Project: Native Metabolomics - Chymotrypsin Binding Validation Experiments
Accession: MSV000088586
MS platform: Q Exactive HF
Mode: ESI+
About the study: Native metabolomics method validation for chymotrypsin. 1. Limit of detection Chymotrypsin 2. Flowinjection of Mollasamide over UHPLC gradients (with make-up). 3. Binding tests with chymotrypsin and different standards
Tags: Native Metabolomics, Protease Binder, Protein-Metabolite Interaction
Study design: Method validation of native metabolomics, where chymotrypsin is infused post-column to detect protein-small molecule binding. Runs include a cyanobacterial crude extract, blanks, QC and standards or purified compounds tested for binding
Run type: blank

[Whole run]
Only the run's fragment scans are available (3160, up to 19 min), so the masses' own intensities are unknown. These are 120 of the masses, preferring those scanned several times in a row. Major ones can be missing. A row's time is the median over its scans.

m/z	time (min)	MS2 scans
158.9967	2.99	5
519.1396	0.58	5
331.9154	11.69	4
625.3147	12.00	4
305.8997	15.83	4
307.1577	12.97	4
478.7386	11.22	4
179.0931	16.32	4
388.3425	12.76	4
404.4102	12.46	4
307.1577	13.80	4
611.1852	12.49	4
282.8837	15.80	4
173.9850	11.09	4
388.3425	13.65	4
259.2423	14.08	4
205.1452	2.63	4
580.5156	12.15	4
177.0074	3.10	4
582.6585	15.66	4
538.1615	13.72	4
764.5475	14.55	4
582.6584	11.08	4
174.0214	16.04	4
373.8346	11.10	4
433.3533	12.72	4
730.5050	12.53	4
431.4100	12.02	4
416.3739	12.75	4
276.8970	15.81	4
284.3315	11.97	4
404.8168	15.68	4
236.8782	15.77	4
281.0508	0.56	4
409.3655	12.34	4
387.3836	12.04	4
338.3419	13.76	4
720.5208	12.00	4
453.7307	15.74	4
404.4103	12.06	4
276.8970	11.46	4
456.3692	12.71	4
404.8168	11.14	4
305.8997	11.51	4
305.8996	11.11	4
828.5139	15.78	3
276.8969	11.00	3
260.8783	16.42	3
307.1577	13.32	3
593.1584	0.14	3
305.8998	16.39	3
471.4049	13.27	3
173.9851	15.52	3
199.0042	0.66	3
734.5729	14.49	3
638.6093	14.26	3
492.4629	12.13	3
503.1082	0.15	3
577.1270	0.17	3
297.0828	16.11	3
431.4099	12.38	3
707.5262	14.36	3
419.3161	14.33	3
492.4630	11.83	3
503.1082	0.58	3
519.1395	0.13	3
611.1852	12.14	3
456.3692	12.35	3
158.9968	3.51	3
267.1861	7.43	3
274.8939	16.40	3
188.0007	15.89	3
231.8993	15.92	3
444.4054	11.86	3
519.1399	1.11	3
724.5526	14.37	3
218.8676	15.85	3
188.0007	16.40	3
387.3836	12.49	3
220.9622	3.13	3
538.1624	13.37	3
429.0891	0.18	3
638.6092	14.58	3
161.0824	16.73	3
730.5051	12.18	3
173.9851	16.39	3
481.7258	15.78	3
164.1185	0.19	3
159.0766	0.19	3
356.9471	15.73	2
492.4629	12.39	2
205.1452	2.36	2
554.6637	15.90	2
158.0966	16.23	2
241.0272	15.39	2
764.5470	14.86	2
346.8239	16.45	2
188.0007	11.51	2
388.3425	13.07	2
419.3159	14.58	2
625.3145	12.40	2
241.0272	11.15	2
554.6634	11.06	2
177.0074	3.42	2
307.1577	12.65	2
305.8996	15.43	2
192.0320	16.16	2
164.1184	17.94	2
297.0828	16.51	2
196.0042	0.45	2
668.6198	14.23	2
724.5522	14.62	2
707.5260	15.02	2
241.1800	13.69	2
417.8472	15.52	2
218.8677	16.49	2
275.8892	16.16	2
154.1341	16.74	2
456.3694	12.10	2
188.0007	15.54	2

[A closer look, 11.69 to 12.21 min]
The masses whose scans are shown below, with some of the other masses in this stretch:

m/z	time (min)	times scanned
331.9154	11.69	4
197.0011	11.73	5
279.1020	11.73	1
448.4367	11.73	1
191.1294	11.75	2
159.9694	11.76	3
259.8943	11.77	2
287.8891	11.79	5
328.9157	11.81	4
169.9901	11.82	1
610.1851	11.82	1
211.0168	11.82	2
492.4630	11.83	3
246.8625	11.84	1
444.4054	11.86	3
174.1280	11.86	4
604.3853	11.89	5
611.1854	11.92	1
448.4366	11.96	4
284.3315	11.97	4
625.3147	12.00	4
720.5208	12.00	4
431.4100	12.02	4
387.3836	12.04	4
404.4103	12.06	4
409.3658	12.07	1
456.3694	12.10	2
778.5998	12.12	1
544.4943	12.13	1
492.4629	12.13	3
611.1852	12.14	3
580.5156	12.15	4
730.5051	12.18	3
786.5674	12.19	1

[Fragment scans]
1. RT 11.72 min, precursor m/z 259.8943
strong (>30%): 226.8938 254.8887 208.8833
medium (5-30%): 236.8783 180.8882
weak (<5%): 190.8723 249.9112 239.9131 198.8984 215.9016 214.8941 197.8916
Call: Reads as inorganic or metal-containing ion. (p = 0.80)

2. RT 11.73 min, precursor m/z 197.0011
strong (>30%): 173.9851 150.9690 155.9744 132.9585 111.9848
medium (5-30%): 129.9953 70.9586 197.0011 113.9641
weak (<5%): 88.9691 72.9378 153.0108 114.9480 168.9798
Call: Reads as inorganic or metal-containing ion. (p = 0.80)

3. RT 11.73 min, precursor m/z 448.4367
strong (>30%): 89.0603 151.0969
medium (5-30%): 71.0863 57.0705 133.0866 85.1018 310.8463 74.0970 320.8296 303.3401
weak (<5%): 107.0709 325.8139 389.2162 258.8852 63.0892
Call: Likely formula C26H54O4 ([M+NH4]+, ion C26H58NO4+). (p = 0.88).
Chance of each structure for C26H54O4 [M+NH4]+:
  2-[2-(2-icosoxyethoxy)ethoxy]ethanol, CCCCCCCCCCCCCCCCCCCCOCCOCCOCCO (49%)
  1-[2-[2-(2-decoxyethoxy)ethoxy]ethoxy]decane, CCCCCCCCCCOCCOCCOCCOCCCCCCCCCC (7%)
  CC(C)CCCC(C)CCOCCOCCOCCOCCC(C)CCCC(C)C (5%)
  CC(C)CCCC(C)CCCC(C)CCCC(C)CCOCCOCCOCCO (5%)
  not listed (34%)
Peak formulas, by exact mass:
  m/z 151.0969 C6H15O4+
  m/z 107.0709 C4H11O3+
  m/z 85.1018 C6H13+
  m/z 71.0863 C5H11+
  m/z 57.0705 C4H9+

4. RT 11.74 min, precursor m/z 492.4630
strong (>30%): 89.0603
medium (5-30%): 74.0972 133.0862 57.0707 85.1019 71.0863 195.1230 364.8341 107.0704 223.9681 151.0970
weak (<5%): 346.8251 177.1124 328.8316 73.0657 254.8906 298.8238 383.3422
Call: Composition C28H62NO5+; not identified further. (p = 0.99).
Peak formulas, by exact mass:
  m/z 195.1230 C8H19O5+
  m/z 151.0970 C6H15O4+
  m/z 107.0704 C4H11O3+
  m/z 85.1019 C6H13+
  m/z 73.0657 C4H9O+
  m/z 71.0863 C5H11+
  m/z 57.0707 C4H9+

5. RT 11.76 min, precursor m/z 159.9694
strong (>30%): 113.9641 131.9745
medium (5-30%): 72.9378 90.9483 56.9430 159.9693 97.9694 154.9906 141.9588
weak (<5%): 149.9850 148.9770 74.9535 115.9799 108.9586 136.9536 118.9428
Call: Reads as inorganic or metal-containing ion. (p = 0.80)

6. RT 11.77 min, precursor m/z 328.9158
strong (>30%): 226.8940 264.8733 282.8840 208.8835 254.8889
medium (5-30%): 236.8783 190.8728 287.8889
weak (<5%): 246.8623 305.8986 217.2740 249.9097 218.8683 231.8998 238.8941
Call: Reads as inorganic or metal-containing ion. (p = 0.80)

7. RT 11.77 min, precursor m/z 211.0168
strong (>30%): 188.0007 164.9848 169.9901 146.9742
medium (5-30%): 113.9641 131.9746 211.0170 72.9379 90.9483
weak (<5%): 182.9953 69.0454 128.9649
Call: Reads as inorganic or metal-containing ion. (p = 0.80)

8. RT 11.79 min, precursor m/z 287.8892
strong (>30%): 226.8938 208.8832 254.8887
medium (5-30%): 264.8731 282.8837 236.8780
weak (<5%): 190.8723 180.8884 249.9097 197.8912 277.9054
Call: Reads as inorganic or metal-containing ion. (p = 0.80)

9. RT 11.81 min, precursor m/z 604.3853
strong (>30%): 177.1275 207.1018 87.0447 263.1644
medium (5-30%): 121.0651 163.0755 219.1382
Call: Likely Cc1cc(CCC(=O)OCCOCCOCCOC(=O)CCc2cc(C)c(O)c(C(C)(C)C)c2)cc(C(C)(C)C)c1O (C34H50O8, [M+NH4]+). (p = 0.72).
Chance of each structure for C34H50O8 [M+NH4]+:
  Cc1cc(CCC(=O)OCCOCCOCCOC(=O)CCc2cc(C)c(O)c(C(C)(C)C)c2)cc(C(C)(C)C)c1O (72%)
  not listed (28%)
Peak formulas, by exact mass:
  m/z 263.1644 C16H23O3+ (*CCOC(=O)CCc1cc(C)c(O)c(C(C)(C)C)c1)
  m/z 219.1382 C14H19O2+ (*C(=O)CCc1cc(C)c(O)c(C(C)(C)C)c1)
  m/z 207.1018 C12H15O3+
  m/z 177.1275 C12H17O+ (*Cc1cc(C)c(O)c(C(C)(C)C)c1)
  m/z 163.0755 C10H11O2+
  m/z 121.0651 C8H9O+
  m/z 87.0447 C4H7O2+

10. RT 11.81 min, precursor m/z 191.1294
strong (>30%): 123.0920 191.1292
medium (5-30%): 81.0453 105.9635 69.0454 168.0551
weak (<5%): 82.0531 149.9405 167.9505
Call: Tentatively 1-(4-imidazol-1-ylbutyl)imidazole, c1cn(CCCCn2ccnc2)cn1 (C10H14N4, [M+H]+). (p = 0.66). Class: Azoles.
Chance of each structure for C10H14N4 [M+H]+:
  1-(4-imidazol-1-ylbutyl)imidazole, c1cn(CCCCn2ccnc2)cn1 (66%)
  2-[4-(1H-imidazol-2-yl)butyl]-1H-imidazole, c1c[nH]c(CCCCc2ncc[nH]2)n1 (6%)
  not listed (28%)
Peak formulas, by exact mass:
  m/z 191.1292 precursor
  m/z 123.0920 C7H11N2+ loss of C3H4N2
  m/z 81.0453 C4H5N2+
  m/z 69.0454 C3H5N2+

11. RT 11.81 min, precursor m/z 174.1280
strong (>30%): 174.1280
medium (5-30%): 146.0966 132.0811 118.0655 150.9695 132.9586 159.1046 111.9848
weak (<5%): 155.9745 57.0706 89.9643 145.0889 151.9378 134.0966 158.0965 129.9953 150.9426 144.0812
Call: Likely formula C12H15N ([M+H]+, ion C12H16N+). (p = 0.94).
Chance of each structure for C12H15N [M+H]+:
  2,2,4-Trimethyl-1,2-dihydroquinoline, CC1=CC(C)(C)Nc2ccccc21 (26%)
  Julolidine, c1cc2c3c(c1)CCCN3CCC2 (14%)
  not listed (60%)
Peak formulas, by exact mass:
  m/z 174.1280 precursor
  m/z 159.1046 C11H13N+•
  m/z 158.0965 C11H12N+ loss of CH4
  m/z 146.0966 C10H12N+ loss of C2H4
  m/z 145.0889 C10H11N+•
  m/z 144.0812 C10H10N+ loss of C2H6
  m/z 134.0966 C9H12N+ loss of C3H4
  m/z 132.0811 C9H10N+ loss of C3H6
  m/z 118.0655 C8H8N+ loss of C4H8
  m/z 57.0706 C4H9+

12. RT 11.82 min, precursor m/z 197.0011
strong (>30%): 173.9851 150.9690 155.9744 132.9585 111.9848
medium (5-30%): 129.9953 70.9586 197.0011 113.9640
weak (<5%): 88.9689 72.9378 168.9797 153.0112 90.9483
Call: Reads as inorganic or metal-containing ion. (p = 0.80)

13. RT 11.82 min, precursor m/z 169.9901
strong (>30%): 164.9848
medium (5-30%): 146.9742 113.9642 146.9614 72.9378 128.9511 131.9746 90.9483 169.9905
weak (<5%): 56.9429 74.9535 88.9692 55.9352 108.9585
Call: Reads as inorganic or metal-containing ion. (p = 0.80)

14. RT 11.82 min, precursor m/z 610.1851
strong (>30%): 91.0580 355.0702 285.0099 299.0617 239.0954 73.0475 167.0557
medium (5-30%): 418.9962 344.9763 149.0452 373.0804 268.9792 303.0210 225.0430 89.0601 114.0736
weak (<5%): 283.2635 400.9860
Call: Reads as siloxane background ion. (p = 0.95)

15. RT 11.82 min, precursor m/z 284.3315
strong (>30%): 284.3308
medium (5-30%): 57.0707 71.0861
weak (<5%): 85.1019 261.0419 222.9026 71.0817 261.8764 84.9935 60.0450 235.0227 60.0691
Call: Composition C19H42N+; not identified further. (p = 1.00).
Peak formulas, by exact mass:
  m/z 284.3308 precursor
  m/z 85.1019 C6H13+
  m/z 71.0861 C5H11+
  m/z 57.0707 C4H9+

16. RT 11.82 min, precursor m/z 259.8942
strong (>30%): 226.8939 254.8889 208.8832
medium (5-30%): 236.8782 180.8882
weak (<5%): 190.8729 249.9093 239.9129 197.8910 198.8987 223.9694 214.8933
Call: Reads as inorganic or metal-containing ion. (p = 0.80)

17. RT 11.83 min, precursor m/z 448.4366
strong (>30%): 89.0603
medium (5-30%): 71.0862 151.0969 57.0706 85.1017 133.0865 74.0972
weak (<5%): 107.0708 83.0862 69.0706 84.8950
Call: Likely formula C26H54O4 ([M+NH4]+, ion C26H58NO4+). (p = 0.89).
Chance of each structure for C26H54O4 [M+NH4]+:
  2-[2-(2-icosoxyethoxy)ethoxy]ethanol, CCCCCCCCCCCCCCCCCCCCOCCOCCOCCO (49%)
  1-[2-[2-(2-decoxyethoxy)ethoxy]ethoxy]decane, CCCCCCCCCCOCCOCCOCCOCCCCCCCCCC (7%)
  CC(C)CCCC(C)CCOCCOCCOCCOCCC(C)CCCC(C)C (5%)
  CC(C)CCCC(C)CCCC(C)CCCC(C)CCOCCOCCOCCO (5%)
  not listed (34%)
Peak formulas, by exact mass:
  m/z 151.0969 C6H15O4+
  m/z 107.0708 C4H11O3+
  m/z 85.1017 C6H13+
  m/z 83.0862 C6H11+
  m/z 71.0862 C5H11+
  m/z 57.0706 C4H9+

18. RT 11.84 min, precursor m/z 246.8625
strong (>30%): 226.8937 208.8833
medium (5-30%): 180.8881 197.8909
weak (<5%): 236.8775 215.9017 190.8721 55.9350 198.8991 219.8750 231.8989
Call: Reads as inorganic or metal-containing ion. (p = 0.80)

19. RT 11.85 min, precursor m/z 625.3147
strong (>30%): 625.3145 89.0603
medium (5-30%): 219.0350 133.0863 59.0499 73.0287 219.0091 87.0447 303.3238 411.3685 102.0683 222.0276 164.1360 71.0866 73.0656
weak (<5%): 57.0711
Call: Likely Cc1cc(CCC(=O)OCCOCCOCCOC(=O)CCc2cc(C)c(O)c(C(C)(C)C)c2)cc(C(C)(C)C)c1O (C34H50O8, [M+K]+). Another ion of the same compound would help confirm this. (p = 0.75).
Peak formulas, by exact mass:
  m/z 625.3145 precursor
  m/z 87.0447 C4H7O2+
  m/z 73.0656 C4H9O+
  m/z 73.0287 C3H5O2+
  m/z 71.0866 C5H11+
  m/z 59.0499 C3H7O+

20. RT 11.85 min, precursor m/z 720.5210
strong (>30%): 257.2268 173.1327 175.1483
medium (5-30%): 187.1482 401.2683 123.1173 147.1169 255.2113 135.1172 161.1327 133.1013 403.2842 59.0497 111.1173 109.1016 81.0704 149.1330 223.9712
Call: Likely formula C45H66O6 ([M+NH4]+, ion C45H70NO6+). (p = 0.93).
Peak formulas, by exact mass:
  m/z 403.2842 C25H39O4+
  m/z 401.2683 C25H37O4+
  m/z 257.2268 C19H29+
  m/z 255.2113 C19H27+
  m/z 187.1482 C14H19+
  m/z 175.1483 C13H19+
  m/z 173.1327 C13H17+
  m/z 161.1327 C12H17+
  m/z 149.1330 C11H17+
  m/z 147.1169 C11H15+
  m/z 135.1172 C10H15+
  m/z 133.1013 C10H13+
  m/z 123.1173 C9H15+
  m/z 111.1173 C8H15+
  m/z 109.1016 C8H13+
  m/z 81.0704 C6H9+
  m/z 59.0497 C3H7O+

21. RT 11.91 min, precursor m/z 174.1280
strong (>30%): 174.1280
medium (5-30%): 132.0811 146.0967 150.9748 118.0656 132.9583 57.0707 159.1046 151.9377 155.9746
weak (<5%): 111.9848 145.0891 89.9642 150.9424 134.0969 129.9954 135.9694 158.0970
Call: Likely formula C12H15N ([M+H]+, ion C12H16N+). (p = 0.90).
Chance of each structure for C12H15N [M+H]+:
  2,2,4-Trimethyl-1,2-dihydroquinoline, CC1=CC(C)(C)Nc2ccccc21 (26%)
  Julolidine, c1cc2c3c(c1)CCCN3CCC2 (8%)
  8-(prop-2-en-1-yl)-1,2,3,4-tetrahydroquinoline, C=CCc1cccc2c1NCCC2 (3%)
  not listed (63%)
Peak formulas, by exact mass:
  m/z 174.1280 precursor
  m/z 159.1046 C11H13N+•
  m/z 158.0970 C11H12N+ loss of CH4
  m/z 146.0967 C10H12N+ loss of C2H4
  m/z 145.0891 C10H11N+•
  m/z 134.0969 C9H12N+ loss of C3H4
  m/z 132.0811 C9H10N+ loss of C3H6
  m/z 118.0656 C8H8N+ loss of C4H8
  m/z 57.0707 C4H9+

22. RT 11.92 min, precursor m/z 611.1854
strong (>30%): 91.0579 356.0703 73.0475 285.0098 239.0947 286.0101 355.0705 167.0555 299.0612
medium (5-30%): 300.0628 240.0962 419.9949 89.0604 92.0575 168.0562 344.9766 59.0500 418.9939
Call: Reads as siloxane background ion. (p = 0.95)

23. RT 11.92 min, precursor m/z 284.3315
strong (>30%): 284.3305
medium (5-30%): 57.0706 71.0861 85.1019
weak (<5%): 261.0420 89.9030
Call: Composition C19H42N+; not identified further. (p = 1.00).
Peak formulas, by exact mass:
  m/z 284.3305 precursor
  m/z 85.1019 C6H13+
  m/z 71.0861 C5H11+
  m/z 57.0706 C4H9+

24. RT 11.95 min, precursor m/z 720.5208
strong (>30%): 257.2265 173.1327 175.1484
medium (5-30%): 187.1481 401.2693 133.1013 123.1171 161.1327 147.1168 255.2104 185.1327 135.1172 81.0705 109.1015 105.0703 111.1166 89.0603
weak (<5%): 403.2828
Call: Likely formula C45H66O6 ([M+NH4]+, ion C45H70NO6+). (p = 0.93).
Peak formulas, by exact mass:
  m/z 401.2693 C25H37O4+
  m/z 257.2265 C19H29+
  m/z 255.2104 C19H27+
  m/z 187.1481 C14H19+
  m/z 185.1327 C14H17+
  m/z 175.1484 C13H19+
  m/z 173.1327 C13H17+
  m/z 161.1327 C12H17+
  m/z 147.1168 C11H15+
  m/z 135.1172 C10H15+
  m/z 133.1013 C10H13+
  m/z 123.1171 C9H15+
  m/z 111.1166 C8H15+
  m/z 109.1015 C8H13+
  m/z 105.0703 C8H9+
  m/z 81.0705 C6H9+

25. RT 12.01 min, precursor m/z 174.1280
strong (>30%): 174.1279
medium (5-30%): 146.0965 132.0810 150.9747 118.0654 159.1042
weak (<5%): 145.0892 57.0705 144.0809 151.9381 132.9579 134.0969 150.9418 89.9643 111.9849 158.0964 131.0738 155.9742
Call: Likely formula C12H15N ([M+H]+, ion C12H16N+). (p = 0.94).
Chance of each structure for C12H15N [M+H]+:
  2,2,4-Trimethyl-1,2-dihydroquinoline, CC1=CC(C)(C)Nc2ccccc21 (19%)
  Julolidine, c1cc2c3c(c1)CCCN3CCC2 (13%)
  3-ethyl-2,3-dihydro-1H-1-benzazepine, CCC1C=Cc2ccccc2NC1 (4%)
  not listed (64%)
Peak formulas, by exact mass:
  m/z 174.1279 precursor
  m/z 159.1042 C11H13N+•
  m/z 158.0964 C11H12N+ loss of CH4
  m/z 146.0965 C10H12N+ loss of C2H4
  m/z 145.0892 C10H11N+•
  m/z 144.0809 C10H10N+ loss of C2H6
  m/z 134.0969 C9H12N+ loss of C3H4
  m/z 132.0810 C9H10N+ loss of C3H6
  m/z 131.0738 C9H9N+•
  m/z 118.0654 C8H8N+ loss of C4H8
  m/z 57.0705 C4H9+

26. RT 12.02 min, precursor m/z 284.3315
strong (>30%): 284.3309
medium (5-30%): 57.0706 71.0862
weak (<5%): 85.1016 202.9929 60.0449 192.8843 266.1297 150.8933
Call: Composition C19H42N+; not identified further. (p = 1.00).
Peak formulas, by exact mass:
  m/z 284.3309 precursor
  m/z 85.1016 C6H13+
  m/z 71.0862 C5H11+
  m/z 57.0706 C4H9+

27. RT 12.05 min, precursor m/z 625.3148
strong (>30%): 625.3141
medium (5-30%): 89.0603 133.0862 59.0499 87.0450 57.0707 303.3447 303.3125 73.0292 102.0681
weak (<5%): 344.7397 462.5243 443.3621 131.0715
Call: [M+K]+ of C34H50O8; a weak lead is Cc1cc(CCC(=O)OCCOCCOCCOC(=O)CCc2cc(C)c(O)c(C(C)(C)C)c2)cc(C(C)(C)C)c1O or something close to it. Another ion of the same compound would help confirm this. (p = 0.65).
Peak formulas, by exact mass:
  m/z 625.3141 precursor
  m/z 131.0715 C6H11O3+
  m/z 87.0450 C4H7O2+
  m/z 73.0292 C3H5O2+
  m/z 59.0499 C3H7O+
  m/z 57.0707 C4H9+

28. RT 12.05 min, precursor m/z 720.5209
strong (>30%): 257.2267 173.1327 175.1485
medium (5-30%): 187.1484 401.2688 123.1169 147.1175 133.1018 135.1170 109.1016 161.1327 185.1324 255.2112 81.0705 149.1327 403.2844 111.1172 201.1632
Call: Likely formula C45H66O6 ([M+NH4]+, ion C45H70NO6+). (p = 0.93).
Peak formulas, by exact mass:
  m/z 403.2844 C25H39O4+
  m/z 401.2688 C25H37O4+
  m/z 257.2267 C19H29+
  m/z 255.2112 C19H27+
  m/z 201.1632 C15H21+
  m/z 187.1484 C14H19+
  m/z 185.1324 C14H17+
  m/z 175.1485 C13H19+
  m/z 173.1327 C13H17+
  m/z 161.1327 C12H17+
  m/z 149.1327 C11H17+
  m/z 147.1175 C11H15+
  m/z 135.1170 C10H15+
  m/z 133.1018 C10H13+
  m/z 123.1169 C9H15+
  m/z 111.1172 C8H15+
  m/z 109.1016 C8H13+
  m/z 81.0705 C6H9+

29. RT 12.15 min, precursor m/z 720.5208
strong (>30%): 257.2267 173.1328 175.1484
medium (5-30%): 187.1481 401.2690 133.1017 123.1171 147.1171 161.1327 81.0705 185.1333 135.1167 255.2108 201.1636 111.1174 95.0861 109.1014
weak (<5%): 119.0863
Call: Likely formula C45H66O6 ([M+NH4]+, ion C45H70NO6+). (p = 0.93).
Peak formulas, by exact mass:
  m/z 401.2690 C25H37O4+
  m/z 257.2267 C19H29+
  m/z 255.2108 C19H27+
  m/z 201.1636 C15H21+
  m/z 187.1481 C14H19+
  m/z 185.1333 C14H17+
  m/z 175.1484 C13H19+
  m/z 173.1328 C13H17+
  m/z 161.1327 C12H17+
  m/z 147.1171 C11H15+
  m/z 135.1167 C10H15+
  m/z 133.1017 C10H13+
  m/z 123.1171 C9H15+
  m/z 119.0863 C9H11+
  m/z 111.1174 C8H15+
  m/z 109.1014 C8H13+
  m/z 95.0861 C7H11+
  m/z 81.0705 C6H9+

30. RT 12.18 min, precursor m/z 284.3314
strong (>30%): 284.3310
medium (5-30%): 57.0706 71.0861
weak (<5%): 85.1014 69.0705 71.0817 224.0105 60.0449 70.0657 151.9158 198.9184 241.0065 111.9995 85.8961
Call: Composition C19H42N+; not identified further. (p = 0.99). Class: Organonitrogen compounds.
Peak formulas, by exact mass:
  m/z 284.3310 precursor
  m/z 85.1014 C6H13+
  m/z 71.0861 C5H11+
  m/z 69.0705 C5H9+
  m/z 57.0706 C4H9+

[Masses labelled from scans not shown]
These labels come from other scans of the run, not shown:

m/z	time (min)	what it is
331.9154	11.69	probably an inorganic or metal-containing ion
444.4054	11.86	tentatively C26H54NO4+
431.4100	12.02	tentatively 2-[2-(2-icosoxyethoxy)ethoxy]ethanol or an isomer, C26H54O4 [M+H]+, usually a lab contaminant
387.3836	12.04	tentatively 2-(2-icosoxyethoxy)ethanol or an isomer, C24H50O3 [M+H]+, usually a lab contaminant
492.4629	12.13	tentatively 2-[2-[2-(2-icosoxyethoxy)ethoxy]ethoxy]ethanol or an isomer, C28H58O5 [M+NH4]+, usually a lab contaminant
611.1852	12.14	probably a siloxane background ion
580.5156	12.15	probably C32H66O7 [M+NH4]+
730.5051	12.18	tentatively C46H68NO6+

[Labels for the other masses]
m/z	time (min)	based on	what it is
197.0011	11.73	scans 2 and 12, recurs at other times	probably an inorganic or metal-containing ion (perhaps background, or a peak's tail)
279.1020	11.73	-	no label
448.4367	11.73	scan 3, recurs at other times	probably C26H54O4 [M+NH4]+ (perhaps background, or a peak's tail)
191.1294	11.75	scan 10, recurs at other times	tentatively 1-(4-imidazol-1-ylbutyl)imidazole, C10H14N4 [M+H]+, usually a lab contaminant (perhaps background, or a peak's tail)
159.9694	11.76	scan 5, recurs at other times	probably an inorganic or metal-containing ion (perhaps background, or a peak's tail)
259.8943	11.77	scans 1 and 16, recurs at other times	probably an inorganic or metal-containing ion (perhaps background, or a peak's tail)
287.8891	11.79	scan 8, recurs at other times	probably an inorganic or metal-containing ion (perhaps background, or a peak's tail)
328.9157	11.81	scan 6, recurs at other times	probably an inorganic or metal-containing ion (perhaps background, or a peak's tail)
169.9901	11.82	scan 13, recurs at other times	probably an inorganic or metal-containing ion (perhaps background, or a peak's tail)
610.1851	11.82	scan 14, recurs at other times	probably a siloxane background ion (perhaps background, or a peak's tail)
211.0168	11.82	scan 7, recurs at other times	probably an inorganic or metal-containing ion (perhaps background, or a peak's tail)
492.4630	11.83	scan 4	C28H62NO5+
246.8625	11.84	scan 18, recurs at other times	probably an inorganic or metal-containing ion (perhaps background, or a peak's tail)
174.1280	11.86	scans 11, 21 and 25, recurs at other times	probably C12H15N [M+H]+ (perhaps background, or a peak's tail)
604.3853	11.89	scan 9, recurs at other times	likely Cc1cc(CCC(=O)OCCOCCOCCOC(=O)CCc2cc(C)c(O)c(C(C)(C)C)c2)cc(C(C)(C)C)c1O, C34H50O8 [M+NH4]+, usually a lab contaminant (perhaps background, or a peak's tail)
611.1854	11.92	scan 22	probably a siloxane background ion
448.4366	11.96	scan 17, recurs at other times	probably C26H54O4 [M+NH4]+ (perhaps background, or a peak's tail)
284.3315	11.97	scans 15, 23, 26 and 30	C19H42N+
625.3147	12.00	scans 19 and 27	likely Cc1cc(CCC(=O)OCCOCCOCCOC(=O)CCc2cc(C)c(O)c(C(C)(C)C)c2)cc(C(C)(C)C)c1O, C34H50O8 [M+K]+, usually a lab contaminant
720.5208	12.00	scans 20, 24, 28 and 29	probably C45H66O6 [M+NH4]+
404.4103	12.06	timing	probably [M+NH4]+ of the molecule that gives 387.3836 (tentatively 2-(2-icosoxyethoxy)ethanol or an isomer), usually a lab contaminant
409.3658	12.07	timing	probably [M+Na]+ of the molecule that gives 387.3836 (tentatively 2-(2-icosoxyethoxy)ethanol or an isomer), usually a lab contaminant
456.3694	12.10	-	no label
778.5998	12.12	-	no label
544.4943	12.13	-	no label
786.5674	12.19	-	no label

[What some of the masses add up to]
- At 12.04 min, 3 masses probably come from one molecule, tentatively 2-(2-icosoxyethoxy)ethanol or an isomer (C24H50O3), usually a lab contaminant: 387.3836 [M+H]+, 409.3658 [M+Na]+ and 404.4103 [M+NH4]+.